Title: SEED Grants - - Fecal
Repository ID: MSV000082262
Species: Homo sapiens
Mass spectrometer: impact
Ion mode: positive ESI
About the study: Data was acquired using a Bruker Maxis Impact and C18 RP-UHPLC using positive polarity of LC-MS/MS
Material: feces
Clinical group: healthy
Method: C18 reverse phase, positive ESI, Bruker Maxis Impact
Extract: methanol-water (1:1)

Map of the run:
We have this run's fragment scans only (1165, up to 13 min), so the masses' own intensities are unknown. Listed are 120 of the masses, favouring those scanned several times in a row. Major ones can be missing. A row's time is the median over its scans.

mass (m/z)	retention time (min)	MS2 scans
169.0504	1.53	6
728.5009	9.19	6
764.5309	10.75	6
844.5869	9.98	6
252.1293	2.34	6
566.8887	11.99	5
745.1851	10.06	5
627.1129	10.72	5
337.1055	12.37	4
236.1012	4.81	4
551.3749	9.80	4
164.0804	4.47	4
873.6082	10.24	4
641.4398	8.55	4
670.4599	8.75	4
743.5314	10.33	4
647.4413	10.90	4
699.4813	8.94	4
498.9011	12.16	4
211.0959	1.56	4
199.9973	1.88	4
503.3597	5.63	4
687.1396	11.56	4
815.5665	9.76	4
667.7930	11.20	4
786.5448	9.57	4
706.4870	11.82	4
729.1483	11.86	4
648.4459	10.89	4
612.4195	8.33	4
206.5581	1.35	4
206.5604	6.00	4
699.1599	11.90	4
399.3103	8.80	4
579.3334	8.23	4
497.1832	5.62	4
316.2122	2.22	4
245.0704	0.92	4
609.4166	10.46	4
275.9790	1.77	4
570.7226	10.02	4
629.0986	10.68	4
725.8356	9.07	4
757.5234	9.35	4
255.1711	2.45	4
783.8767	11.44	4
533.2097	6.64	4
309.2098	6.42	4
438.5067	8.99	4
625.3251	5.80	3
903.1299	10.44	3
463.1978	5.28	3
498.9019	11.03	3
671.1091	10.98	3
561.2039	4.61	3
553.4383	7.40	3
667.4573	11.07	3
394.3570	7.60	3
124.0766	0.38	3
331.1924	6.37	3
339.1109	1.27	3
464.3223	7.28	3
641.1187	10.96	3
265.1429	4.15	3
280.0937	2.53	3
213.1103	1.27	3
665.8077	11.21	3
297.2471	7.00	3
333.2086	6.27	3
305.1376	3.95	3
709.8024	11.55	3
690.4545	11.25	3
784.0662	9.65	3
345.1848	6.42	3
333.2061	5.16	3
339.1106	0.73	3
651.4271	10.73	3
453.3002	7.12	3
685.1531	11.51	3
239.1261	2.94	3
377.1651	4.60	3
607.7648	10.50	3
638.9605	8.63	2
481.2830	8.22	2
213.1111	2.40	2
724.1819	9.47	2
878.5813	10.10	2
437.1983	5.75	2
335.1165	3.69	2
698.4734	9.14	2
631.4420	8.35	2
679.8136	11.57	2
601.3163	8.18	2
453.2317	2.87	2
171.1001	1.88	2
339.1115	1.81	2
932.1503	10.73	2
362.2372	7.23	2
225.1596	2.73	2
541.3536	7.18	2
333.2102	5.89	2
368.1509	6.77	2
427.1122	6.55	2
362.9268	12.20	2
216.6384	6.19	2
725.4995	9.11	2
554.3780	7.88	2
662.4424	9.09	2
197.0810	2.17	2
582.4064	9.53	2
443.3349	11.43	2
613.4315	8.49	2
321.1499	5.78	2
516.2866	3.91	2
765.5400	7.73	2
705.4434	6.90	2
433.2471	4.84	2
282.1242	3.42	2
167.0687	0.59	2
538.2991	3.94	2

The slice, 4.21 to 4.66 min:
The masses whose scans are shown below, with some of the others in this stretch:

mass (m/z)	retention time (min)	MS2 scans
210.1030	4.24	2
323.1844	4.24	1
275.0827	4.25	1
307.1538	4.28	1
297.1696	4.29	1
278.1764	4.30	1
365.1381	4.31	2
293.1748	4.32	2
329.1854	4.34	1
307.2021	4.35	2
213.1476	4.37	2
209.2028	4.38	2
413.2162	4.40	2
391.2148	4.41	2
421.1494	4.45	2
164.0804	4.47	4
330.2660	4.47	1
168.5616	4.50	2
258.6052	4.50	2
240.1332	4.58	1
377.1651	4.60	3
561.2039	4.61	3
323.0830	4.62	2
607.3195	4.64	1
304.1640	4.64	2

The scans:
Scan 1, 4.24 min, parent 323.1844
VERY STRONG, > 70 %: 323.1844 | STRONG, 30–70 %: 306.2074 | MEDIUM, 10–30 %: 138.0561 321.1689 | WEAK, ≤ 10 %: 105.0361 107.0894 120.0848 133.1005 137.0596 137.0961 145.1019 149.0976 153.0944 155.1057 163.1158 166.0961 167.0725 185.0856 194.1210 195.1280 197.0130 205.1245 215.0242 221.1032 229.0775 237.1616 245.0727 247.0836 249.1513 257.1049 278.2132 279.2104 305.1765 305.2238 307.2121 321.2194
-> Tentative composition C16H28NaO5+. A better scan would help confirm this.

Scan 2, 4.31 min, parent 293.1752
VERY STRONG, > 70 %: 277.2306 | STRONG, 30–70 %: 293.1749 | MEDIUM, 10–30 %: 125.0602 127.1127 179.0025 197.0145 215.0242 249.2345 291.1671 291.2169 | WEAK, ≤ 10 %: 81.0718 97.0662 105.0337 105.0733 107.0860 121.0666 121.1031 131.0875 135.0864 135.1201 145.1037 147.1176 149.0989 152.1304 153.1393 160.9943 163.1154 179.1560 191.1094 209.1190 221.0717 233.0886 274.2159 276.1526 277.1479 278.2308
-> Fragments with one fitting formula: 121.1031 C9H13+, 81.0718 C6H9+. No confident formula. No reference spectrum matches.

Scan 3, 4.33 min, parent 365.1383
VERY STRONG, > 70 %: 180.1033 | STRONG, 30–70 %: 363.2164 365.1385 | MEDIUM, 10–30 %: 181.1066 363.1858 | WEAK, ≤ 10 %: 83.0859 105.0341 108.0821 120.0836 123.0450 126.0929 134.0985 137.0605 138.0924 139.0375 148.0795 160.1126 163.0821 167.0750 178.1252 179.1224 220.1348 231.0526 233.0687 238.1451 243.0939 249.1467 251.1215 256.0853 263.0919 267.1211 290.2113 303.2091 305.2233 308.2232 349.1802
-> Tentative composition C20H22NaO5+. A better scan would help confirm this. Some main peaks are unassigned, so the spectrum may be mixed.

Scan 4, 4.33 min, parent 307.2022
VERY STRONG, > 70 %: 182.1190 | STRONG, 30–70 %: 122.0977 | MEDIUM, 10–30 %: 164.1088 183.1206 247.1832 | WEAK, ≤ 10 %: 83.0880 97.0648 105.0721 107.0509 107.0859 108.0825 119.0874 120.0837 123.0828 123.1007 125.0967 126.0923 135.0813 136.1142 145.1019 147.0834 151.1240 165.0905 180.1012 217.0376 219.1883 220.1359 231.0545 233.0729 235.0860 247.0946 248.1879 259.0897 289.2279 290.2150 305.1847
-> Tentative composition C17H27N2O3+. Confidence 0.51.
Peaks: m/z 122.0977 C8H12N+ loss of C9H15NO3 | m/z 126.0923 C7H12NO+ loss of C10H15NO2 | m/z 164.1088 C10H14NO+ loss of C7H13NO2 | m/z 182.1190 C10H16NO2+ loss of C7H11NO | m/z 247.1832 C15H23N2O+ loss of C2H4O2

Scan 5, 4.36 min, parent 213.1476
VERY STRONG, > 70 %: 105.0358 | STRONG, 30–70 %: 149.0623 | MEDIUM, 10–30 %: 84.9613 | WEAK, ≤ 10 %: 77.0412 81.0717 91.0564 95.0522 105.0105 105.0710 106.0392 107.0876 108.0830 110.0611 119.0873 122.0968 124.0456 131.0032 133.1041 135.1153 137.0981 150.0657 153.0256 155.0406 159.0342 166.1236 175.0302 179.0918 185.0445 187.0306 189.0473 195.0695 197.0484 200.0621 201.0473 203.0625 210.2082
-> Tentative composition C12H21O3+. A better scan would help confirm this. Some main peaks are unassigned, so the spectrum may be mixed.

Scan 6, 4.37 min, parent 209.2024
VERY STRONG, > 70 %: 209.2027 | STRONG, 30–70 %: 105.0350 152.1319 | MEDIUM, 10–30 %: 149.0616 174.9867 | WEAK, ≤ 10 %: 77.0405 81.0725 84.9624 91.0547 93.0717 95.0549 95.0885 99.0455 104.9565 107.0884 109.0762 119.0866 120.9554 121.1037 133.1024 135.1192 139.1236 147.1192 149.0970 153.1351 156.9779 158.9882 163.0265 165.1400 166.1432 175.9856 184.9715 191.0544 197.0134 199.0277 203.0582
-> Tentative composition C13H25N2+.

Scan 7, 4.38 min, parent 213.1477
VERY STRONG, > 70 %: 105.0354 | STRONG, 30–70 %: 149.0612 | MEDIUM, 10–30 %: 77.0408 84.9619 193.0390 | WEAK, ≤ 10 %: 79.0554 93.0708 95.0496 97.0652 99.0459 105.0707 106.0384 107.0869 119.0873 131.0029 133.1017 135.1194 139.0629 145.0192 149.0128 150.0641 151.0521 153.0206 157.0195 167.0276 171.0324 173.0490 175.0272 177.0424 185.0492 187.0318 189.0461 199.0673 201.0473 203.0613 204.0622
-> Tentative composition C12H21O3+. A better scan would help confirm this. Confidence 0.79.
Peaks: m/z 95.0496 C6H7O+ loss of C6H14O2 | m/z 99.0459 C5H7O2+ loss of C7H14O | m/z 105.0354 C7H5O+ | m/z 105.0707 C8H9+ | m/z 107.0869 C8H11+ loss of C4H10O3 | m/z 119.0873 C9H11+

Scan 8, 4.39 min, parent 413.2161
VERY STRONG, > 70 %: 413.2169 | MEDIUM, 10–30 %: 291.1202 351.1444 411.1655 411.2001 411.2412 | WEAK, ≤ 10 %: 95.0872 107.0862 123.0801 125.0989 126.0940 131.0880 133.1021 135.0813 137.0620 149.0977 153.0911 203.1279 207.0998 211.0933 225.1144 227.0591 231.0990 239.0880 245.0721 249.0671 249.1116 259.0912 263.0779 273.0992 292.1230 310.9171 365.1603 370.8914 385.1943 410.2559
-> Tentative composition C19H34NaO8+. Another ion of the same compound would help confirm this.

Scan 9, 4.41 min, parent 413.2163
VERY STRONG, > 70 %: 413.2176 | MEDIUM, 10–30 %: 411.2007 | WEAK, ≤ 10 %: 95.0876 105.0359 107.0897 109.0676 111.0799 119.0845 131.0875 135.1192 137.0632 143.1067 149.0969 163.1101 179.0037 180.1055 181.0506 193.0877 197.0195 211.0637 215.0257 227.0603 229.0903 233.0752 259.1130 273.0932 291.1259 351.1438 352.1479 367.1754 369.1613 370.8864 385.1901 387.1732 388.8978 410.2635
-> Tentative composition C19H34NaO8+. Another ion of the same compound would help confirm this.

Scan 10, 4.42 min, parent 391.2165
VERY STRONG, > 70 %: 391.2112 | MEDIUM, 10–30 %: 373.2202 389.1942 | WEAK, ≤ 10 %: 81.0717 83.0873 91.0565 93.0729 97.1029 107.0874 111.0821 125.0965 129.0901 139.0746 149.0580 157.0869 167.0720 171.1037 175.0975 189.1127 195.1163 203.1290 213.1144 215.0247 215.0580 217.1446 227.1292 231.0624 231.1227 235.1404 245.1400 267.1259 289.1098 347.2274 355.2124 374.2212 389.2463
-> Mass differences fit CO2 to 347.2274. Fragments with one fitting formula: 107.0874 C8H11+, 97.1029 C7H13+, 83.0873 C6H11+, 81.0717 C6H9+. No confident formula. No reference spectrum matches.

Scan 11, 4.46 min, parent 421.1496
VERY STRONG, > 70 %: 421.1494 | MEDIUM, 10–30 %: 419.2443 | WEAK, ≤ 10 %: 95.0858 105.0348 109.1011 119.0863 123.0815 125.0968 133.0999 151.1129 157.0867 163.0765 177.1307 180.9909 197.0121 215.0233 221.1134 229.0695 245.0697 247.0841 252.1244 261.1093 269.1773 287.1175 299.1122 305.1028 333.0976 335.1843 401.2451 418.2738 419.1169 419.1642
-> Ion formula C19H26NaO9+; adduct and structure open. Another ion of the same compound would help confirm this.

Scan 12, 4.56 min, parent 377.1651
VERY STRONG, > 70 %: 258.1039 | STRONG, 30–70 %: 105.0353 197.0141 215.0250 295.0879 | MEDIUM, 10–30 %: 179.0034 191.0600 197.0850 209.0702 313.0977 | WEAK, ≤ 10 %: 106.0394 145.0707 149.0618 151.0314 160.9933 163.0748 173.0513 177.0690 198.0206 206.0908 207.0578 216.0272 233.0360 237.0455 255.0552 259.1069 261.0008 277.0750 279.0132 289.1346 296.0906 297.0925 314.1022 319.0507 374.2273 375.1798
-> Tentative formulas, best first: C18H25N4O3S+, score 0.11. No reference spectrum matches.

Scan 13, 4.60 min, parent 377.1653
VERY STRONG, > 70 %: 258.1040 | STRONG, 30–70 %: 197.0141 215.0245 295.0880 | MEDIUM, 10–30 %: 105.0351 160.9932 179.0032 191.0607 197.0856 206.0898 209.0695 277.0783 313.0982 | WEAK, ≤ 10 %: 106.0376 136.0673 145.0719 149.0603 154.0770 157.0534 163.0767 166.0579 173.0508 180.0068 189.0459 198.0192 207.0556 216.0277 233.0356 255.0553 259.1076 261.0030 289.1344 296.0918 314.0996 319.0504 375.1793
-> Tentative formulas, best first: C18H25N4O3S+, score 0.15. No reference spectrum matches.

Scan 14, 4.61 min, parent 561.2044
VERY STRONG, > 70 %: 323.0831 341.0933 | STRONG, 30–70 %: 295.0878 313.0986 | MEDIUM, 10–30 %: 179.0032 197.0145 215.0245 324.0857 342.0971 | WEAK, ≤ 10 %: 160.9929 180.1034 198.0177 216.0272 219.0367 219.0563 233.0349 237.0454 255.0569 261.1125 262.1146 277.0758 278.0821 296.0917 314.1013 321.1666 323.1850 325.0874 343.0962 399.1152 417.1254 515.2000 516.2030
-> Tentative formulas, best first: C22H33N4O13+, score 0.08. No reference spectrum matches.

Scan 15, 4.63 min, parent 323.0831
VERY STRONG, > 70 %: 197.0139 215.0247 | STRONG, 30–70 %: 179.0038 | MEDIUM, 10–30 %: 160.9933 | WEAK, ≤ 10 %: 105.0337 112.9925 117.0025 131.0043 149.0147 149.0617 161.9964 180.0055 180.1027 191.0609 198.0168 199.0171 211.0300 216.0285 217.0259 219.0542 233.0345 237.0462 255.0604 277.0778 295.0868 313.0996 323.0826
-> Tentative formulas, best first: C13H15N4O4S+, score 0.13. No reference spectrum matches.

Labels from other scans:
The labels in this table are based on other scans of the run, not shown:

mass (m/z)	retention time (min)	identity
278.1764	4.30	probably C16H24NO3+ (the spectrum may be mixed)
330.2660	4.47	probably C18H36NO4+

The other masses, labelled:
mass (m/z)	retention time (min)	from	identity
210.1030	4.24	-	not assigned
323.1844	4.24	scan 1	tentatively C16H28NaO5+
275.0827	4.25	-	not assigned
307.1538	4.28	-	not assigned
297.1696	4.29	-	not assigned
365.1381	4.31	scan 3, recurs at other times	tentatively C20H22NaO5+ (the spectrum may be mixed) (perhaps background, or a peak's tail)
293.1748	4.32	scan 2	not assigned
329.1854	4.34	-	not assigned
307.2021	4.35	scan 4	tentatively C17H27N2O3+
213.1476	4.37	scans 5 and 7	tentatively C12H21O3+ (the spectrum may be mixed)
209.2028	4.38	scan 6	tentatively C13H25N2+
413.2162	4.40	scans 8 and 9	tentatively C19H34NaO8+
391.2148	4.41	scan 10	not assigned
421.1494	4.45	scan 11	probably C19H26NaO9+
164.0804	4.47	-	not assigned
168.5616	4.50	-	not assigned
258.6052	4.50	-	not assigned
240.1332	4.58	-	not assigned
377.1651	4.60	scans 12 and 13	not assigned
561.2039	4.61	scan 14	not assigned
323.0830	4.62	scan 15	not assigned
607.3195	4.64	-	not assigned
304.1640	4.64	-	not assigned